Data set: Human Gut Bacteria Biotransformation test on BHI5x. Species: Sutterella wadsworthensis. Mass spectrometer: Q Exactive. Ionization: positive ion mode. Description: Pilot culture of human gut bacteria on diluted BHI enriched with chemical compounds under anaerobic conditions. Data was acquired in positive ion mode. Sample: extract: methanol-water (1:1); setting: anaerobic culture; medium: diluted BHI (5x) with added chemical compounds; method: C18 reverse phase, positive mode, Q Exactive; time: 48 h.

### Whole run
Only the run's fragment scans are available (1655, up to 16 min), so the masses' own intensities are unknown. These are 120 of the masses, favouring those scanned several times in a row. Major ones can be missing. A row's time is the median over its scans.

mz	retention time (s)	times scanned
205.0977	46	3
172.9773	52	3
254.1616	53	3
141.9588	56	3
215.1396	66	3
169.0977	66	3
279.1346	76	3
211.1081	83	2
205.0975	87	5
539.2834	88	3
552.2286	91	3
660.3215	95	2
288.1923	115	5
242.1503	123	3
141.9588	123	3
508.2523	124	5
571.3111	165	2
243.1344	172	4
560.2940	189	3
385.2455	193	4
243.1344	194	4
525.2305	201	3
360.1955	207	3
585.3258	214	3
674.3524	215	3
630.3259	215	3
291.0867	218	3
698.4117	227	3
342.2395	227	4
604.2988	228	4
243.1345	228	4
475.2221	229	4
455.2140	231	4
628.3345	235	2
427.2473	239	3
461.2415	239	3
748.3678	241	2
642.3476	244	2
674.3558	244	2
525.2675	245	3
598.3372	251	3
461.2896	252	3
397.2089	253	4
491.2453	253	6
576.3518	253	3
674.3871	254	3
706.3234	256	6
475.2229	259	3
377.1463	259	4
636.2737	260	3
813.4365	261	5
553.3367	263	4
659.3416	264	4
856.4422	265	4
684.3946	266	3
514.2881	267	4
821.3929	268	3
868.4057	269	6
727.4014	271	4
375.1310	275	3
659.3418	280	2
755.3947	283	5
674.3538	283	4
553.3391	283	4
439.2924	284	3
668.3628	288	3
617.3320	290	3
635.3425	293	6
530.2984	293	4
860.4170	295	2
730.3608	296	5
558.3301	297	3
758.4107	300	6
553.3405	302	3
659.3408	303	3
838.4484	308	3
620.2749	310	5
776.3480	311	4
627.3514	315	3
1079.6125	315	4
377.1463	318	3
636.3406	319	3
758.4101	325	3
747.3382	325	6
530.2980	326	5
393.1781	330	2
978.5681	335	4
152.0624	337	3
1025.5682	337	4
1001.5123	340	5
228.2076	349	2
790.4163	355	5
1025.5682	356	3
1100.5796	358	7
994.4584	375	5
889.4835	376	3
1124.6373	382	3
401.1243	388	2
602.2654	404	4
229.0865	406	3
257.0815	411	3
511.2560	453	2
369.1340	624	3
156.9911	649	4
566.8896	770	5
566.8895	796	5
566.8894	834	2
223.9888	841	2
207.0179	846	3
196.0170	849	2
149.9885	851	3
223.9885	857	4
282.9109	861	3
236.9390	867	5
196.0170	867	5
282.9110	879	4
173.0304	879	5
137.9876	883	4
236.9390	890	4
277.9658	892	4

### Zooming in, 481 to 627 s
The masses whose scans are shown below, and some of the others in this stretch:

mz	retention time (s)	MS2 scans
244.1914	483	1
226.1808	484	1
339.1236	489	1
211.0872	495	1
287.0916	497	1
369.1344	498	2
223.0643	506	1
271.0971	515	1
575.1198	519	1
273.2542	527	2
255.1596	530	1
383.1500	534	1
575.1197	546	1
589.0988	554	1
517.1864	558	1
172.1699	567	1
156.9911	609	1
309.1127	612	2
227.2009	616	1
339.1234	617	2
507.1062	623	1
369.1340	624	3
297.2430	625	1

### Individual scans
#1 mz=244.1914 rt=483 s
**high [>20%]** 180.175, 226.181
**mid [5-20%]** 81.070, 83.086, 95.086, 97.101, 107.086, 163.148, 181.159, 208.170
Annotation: Likely formula C13H25NO3 ([M+H]+, ion C13H26NO3+). Estimated probability 0.99.
Chance of each structure for C13H25NO3 [M+H]+:
13-amino-13-oxotridecanoic acid, NC(=O)CCCCCCCCCCCC(=O)O (in silico) 0.21
not listed 0.79
Peaks:
226.181 C13H24NO2+ (H2O lost)
208.170 C13H22NO+ (2 H2O lost)
181.159 C12H21O+ (CH5NO2 lost)
180.175 C12H22N+ (CH2O2 + H2O lost)
163.148 C12H19+
107.086 C8H11+
97.101 C7H13+
95.086 C7H11+
83.086 C6H11+
81.070 C6H9+

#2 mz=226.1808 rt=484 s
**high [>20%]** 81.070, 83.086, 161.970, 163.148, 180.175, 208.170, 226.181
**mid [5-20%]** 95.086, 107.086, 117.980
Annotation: Elutes with scan 1, and together they fit one molecule, C13H25NO3, as [M+H]+ there and [M+H-H2O]+ here. So this ion is probably C13H24NO2+.
Chance of each structure:
13-amino-13-oxotridecanoic acid, NC(=O)CCCCCCCCCCCC(=O)O as [M+H-H2O]+ (in silico) 0.09
azacyclotetradecane-2,14-dione, O=C1CCCCCCCCCCCC(=O)N1 as [M+H]+ 0.05
not listed 0.86
Peaks:
226.181 C13H24NO2+ (precursor)
208.170 C13H22NO+ (H2O lost)
180.175 C12H22N+ (CH2O2 lost)
163.148 C12H19+ (CH5NO2 lost)
107.086 C8H11+
95.086 C7H11+
83.086 C6H11+
81.070 C6H9+

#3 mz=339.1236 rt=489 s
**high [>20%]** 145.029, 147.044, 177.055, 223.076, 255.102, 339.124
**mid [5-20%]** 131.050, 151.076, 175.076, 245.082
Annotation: Putatively Demethoxycurcumin (C20H18O5, [M+H]+): COc1cc(C=CC(=O)CC(=O)C=Cc2ccc(O)cc2)ccc1O.
Peaks:
339.124 C20H19O5+ (precursor)
255.102 C16H15O3+ (C4H4O2 lost)
223.076 C15H11O2+
177.055 C10H9O3+ feruloyl acylium
175.076 C11H11O2+
151.076 C9H11O2+
147.044 C9H7O2+ coumaroyl acylium
145.029 C9H5O2+
131.050 C9H7O+

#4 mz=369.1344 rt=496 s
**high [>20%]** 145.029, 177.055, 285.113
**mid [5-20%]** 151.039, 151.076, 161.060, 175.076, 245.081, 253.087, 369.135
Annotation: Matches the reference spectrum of curcumin. Formula C21H20O6, ion [M+H]+, structure COc1cc(C=CC(=O)CC(=O)C=Cc2ccc(O)c(OC)c2)ccc1O. The spectrum does not separate it from COc1cc(C=CC(=O)C=C(O)C=Cc2ccc(O)c(OC)c2)ccc1O.
Peaks:
369.135 C21H21O6+ (precursor)
285.113 C17H17O4+ (C4H4O2 lost)
253.087 C16H13O3+
245.081 C14H13O4+
177.055 C10H9O3+
175.076 C11H11O2+
161.060 C10H9O2+
151.076 C9H11O2+
151.039 C8H7O3+
145.029 C9H5O2+

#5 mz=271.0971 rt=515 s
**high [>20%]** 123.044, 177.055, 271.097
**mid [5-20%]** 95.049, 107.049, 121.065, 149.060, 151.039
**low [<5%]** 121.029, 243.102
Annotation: Level 3: related to the [M+H]+ ion of Dihydrodaidzein, O=C1c2ccc(O)cc2OCC1c1ccc(O)cc1, with +CH2 (+14.0157 Da). Ion C16H15O4+, neutral C16H14O4. Most simply one more CH2 (methylated form or homolog), position undetermined. The formula is firmer than the structure.
Peaks:
271.097 C16H15O4+ (precursor)
243.102 C15H15O3+ (CO lost)
177.055 C10H9O3+ (C6H6O lost)
151.039 C8H7O3+
149.060 C9H9O2+
123.044 C7H7O2+
121.065 C8H9O+
121.029 C7H5O2+
107.049 C7H7O+
95.049 C6H7O+

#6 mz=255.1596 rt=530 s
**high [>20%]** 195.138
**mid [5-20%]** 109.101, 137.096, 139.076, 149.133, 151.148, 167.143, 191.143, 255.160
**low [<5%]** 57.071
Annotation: Composition C14H23O4+; not identified further. Estimated probability 0.99.
Peaks:
255.160 C14H23O4+ (precursor)
195.138 C12H19O2+ (C2H4O2 lost)
191.143 C13H19O+ (CH2O2 + H2O lost)
167.143 C11H19O+ (C3H4O3 lost)
151.148 C11H19+
149.133 C11H17+
139.076 C8H11O2+
137.096 C9H13O+
109.101 C8H13+
57.071 C4H9+

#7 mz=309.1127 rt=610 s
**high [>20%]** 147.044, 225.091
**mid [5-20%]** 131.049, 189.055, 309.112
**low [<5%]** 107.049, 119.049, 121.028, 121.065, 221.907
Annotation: Neutral formula C19H16O4 ([M+H]+); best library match Bisdemethoxycurcumin, SMILES O=C(C=Cc1ccc(O)cc1)CC(=O)C=Cc1ccc(O)cc1. Ambiguous: 5-hydroxy-1,7-bis(4-hydroxyphenyl)hepta-1,4,6-trien-3-one (O=C(C=Cc1ccc(O)cc1)C=C(O)C=Cc1ccc(O)cc1) fits too.
Peaks:
309.112 C19H17O4+ (precursor)
225.091 C15H13O2+ (C4H4O2 lost)
189.055 C11H9O3+
147.044 C9H7O2+
131.049 C9H7O+
121.065 C8H9O+
121.028 C7H5O2+
119.049 C8H7O+
107.049 C7H7O+

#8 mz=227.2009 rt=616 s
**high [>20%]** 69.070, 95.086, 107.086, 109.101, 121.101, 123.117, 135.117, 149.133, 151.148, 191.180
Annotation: Likely formula C14H26O2 ([M+H]+, ion C14H27O2+). Estimated probability 0.96.
Peaks:
191.180 C14H23+ (2 H2O lost)
151.148 C11H19+ (C3H8O2 lost)
149.133 C11H17+
123.117 C9H15+
121.101 C9H13+
109.101 C8H13+
107.086 C8H11+
95.086 C7H11+
69.070 C5H9+

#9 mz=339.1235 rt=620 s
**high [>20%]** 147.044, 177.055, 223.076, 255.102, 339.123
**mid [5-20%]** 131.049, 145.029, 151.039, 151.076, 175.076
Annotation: [M+H]+ of Demethoxycurcumin (C20H18O5); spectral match. COc1cc(C=CC(=O)CC(=O)C=Cc2ccc(O)cc2)ccc1O.
Peaks:
339.123 C20H19O5+ (precursor)
255.102 C16H15O3+ (C4H4O2 lost)
223.076 C15H11O2+
177.055 C10H9O3+ feruloyl acylium
175.076 C11H11O2+
151.076 C9H11O2+
151.039 C8H7O3+
147.044 C9H7O2+ coumaroyl acylium
145.029 C9H5O2+
131.049 C9H7O+

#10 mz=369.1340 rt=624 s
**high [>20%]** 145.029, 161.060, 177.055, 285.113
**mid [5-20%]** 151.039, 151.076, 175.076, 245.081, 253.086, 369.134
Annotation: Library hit: curcumin; C21H20O6; [M+H]+; COc1cc(C=CC(=O)CC(=O)C=Cc2ccc(O)c(OC)c2)ccc1O. The spectrum does not separate it from COc1ccc(C=CC(=O)CC(=O)C=Cc2cccc(O)c2OC)cc1O.
Peaks:
369.134 C21H21O6+ (precursor)
285.113 C17H17O4+ (C4H4O2 lost)
253.086 C16H13O3+
245.081 C14H13O4+
177.055 C10H9O3+
175.076 C11H11O2+
161.060 C10H9O2+
151.076 C9H11O2+
151.039 C8H7O3+
145.029 C9H5O2+

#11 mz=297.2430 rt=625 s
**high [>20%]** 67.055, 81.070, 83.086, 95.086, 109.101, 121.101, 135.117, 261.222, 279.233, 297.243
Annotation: Composition C18H33O3+; not identified further. Estimated probability 1.00.
Peaks:
297.243 C18H33O3+ (precursor)
279.233 C18H31O2+ (H2O lost)
261.222 C18H29O+ (2 H2O lost)
135.117 C10H15+
121.101 C9H13+
109.101 C8H13+
95.086 C7H11+
83.086 C6H11+
81.070 C6H9+
67.055 C5H7+

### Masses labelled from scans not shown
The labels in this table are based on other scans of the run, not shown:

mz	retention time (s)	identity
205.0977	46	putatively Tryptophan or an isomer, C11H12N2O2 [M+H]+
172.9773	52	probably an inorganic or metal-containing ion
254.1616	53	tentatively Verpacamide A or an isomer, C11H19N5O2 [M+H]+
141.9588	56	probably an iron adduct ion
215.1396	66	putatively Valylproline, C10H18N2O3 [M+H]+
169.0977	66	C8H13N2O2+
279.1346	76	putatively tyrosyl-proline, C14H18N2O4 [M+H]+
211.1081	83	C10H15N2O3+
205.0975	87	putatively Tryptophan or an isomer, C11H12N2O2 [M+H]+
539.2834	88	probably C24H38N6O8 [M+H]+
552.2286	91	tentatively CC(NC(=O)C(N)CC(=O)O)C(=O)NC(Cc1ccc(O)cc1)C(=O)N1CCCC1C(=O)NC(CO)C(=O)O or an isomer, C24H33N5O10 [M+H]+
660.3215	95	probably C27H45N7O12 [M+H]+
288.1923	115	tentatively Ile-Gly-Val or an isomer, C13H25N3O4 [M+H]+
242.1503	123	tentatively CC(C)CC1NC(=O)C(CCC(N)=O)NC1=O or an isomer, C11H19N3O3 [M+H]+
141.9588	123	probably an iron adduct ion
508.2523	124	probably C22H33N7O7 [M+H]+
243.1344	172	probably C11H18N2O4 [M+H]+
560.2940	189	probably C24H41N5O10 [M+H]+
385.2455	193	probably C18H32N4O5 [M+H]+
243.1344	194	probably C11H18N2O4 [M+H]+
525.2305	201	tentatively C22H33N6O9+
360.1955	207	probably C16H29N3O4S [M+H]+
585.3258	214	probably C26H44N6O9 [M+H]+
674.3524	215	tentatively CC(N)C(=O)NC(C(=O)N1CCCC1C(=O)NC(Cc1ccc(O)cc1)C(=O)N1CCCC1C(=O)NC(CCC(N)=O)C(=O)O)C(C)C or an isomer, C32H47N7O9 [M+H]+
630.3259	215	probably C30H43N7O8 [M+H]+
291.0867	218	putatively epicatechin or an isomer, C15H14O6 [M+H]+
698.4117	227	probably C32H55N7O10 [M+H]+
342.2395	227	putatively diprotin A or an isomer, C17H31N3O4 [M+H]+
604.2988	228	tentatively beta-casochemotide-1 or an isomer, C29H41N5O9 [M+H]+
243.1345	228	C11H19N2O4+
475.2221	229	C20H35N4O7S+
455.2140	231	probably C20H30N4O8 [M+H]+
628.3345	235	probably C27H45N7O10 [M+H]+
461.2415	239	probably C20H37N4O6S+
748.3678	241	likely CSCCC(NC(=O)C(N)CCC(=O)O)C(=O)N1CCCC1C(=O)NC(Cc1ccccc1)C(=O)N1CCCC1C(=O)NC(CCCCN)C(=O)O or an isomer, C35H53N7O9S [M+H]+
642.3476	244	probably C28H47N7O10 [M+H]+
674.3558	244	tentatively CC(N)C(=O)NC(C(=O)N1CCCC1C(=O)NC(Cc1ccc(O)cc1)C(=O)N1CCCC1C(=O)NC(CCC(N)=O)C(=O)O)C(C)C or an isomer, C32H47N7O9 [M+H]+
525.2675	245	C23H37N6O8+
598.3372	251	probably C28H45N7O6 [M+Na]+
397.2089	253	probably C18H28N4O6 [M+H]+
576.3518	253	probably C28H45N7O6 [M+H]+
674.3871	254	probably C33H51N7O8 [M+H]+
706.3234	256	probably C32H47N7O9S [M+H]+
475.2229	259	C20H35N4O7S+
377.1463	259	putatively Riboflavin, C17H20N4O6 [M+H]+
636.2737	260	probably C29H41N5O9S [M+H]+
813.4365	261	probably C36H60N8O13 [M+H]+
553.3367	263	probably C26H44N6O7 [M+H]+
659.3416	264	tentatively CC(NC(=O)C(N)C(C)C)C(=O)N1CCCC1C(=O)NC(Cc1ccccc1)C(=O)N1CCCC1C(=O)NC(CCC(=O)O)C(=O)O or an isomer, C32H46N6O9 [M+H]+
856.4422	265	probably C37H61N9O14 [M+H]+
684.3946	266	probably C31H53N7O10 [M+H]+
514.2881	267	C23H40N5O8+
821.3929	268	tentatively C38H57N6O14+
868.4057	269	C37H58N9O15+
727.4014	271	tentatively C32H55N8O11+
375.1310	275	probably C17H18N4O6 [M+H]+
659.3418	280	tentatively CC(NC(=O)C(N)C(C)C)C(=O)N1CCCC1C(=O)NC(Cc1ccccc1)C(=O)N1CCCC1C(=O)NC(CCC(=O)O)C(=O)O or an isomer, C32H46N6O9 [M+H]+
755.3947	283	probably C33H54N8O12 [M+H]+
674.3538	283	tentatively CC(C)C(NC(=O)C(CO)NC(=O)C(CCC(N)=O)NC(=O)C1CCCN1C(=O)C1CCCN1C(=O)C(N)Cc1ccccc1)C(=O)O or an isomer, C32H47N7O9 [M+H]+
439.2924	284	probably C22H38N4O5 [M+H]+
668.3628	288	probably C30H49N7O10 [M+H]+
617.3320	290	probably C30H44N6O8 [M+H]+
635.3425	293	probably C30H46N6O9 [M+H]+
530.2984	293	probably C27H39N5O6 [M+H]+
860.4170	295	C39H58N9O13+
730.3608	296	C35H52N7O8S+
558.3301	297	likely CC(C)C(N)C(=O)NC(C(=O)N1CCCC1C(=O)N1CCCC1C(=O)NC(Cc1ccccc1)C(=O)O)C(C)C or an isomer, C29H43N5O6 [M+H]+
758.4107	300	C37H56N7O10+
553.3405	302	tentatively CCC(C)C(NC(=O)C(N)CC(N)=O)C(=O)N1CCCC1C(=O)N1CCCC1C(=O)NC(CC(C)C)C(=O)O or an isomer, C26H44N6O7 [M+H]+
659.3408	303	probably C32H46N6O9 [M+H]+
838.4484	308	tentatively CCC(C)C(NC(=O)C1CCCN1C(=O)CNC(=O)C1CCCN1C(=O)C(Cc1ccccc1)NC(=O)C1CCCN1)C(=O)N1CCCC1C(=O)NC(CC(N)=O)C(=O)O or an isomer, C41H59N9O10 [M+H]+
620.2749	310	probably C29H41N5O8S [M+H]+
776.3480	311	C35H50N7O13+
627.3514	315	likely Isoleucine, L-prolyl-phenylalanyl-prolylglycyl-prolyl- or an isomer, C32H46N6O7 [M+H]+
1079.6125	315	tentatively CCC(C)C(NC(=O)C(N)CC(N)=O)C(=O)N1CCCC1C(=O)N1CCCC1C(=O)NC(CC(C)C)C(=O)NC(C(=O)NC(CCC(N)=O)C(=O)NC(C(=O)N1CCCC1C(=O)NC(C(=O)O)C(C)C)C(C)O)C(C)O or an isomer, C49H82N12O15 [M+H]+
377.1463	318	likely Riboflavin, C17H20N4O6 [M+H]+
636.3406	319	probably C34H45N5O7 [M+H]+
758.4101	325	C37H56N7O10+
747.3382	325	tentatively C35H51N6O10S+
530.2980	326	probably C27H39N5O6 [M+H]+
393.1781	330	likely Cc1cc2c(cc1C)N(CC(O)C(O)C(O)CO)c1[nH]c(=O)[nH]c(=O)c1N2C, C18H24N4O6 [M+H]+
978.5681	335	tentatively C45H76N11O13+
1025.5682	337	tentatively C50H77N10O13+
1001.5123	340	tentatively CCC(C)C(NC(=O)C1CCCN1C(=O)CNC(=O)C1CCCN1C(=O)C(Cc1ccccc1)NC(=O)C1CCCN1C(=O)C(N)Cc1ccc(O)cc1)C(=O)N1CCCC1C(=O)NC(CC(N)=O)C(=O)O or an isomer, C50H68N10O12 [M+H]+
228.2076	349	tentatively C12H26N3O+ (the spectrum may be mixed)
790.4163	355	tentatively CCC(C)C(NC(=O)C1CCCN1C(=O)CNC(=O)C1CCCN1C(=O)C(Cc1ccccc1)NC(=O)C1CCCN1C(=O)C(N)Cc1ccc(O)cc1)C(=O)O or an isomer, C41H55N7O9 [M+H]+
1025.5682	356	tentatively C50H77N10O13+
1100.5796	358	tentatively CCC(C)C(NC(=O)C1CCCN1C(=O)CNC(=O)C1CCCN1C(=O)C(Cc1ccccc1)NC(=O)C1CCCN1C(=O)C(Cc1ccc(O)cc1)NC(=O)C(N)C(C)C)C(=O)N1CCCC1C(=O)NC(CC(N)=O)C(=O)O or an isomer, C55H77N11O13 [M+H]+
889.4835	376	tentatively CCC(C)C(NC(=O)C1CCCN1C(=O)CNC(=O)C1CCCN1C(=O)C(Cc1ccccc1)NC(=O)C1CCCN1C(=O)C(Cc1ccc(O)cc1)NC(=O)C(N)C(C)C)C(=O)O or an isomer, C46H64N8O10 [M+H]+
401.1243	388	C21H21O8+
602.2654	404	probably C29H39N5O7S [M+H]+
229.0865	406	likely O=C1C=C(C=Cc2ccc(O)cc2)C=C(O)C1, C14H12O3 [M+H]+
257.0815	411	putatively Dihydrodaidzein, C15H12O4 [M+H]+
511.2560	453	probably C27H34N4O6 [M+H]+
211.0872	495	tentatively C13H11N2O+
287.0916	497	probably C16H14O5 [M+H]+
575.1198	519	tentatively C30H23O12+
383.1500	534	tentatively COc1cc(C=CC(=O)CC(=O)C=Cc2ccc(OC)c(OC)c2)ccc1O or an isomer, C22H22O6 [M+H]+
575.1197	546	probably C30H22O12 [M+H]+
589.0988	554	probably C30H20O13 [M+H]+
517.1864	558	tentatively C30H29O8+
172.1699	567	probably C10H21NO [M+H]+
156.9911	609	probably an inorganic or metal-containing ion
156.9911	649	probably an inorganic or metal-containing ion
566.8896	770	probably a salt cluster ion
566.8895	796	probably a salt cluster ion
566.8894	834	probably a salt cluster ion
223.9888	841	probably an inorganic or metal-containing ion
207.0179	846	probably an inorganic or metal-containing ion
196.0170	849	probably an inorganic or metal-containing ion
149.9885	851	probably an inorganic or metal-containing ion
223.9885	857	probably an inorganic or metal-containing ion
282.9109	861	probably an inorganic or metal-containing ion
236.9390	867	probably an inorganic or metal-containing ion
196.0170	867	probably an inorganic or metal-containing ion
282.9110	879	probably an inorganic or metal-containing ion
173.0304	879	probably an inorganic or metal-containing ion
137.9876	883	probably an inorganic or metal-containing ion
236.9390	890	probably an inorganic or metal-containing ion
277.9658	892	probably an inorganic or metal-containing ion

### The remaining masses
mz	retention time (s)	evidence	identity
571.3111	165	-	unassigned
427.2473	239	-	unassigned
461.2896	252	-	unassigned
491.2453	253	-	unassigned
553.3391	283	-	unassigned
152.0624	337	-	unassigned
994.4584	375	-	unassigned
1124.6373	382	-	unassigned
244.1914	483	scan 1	probably C13H25NO3 [M+H]+
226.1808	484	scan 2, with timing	probably [M+H-H2O]+ of the molecule that gives 244.1914 (C13H25NO3)
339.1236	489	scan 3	putatively Demethoxycurcumin, C20H18O5 [M+H]+
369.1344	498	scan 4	putatively curcumin or an isomer, C21H20O6 [M+H]+
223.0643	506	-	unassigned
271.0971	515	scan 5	probably C16H14O4 [M+H]+
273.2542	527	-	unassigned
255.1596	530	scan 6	C14H23O4+
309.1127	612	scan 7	putatively Bisdemethoxycurcumin or an isomer, C19H16O4 [M+H]+
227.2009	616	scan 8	probably C14H26O2 [M+H]+
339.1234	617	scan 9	putatively Demethoxycurcumin, C20H18O5 [M+H]+
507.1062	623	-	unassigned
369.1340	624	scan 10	putatively curcumin or an isomer, C21H20O6 [M+H]+
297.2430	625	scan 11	C18H33O3+

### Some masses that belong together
- At 483 s, 2 masses probably come from one molecule, C13H25NO3: 244.1914 [M+H]+ and 226.1808 [M+H-H2O]+.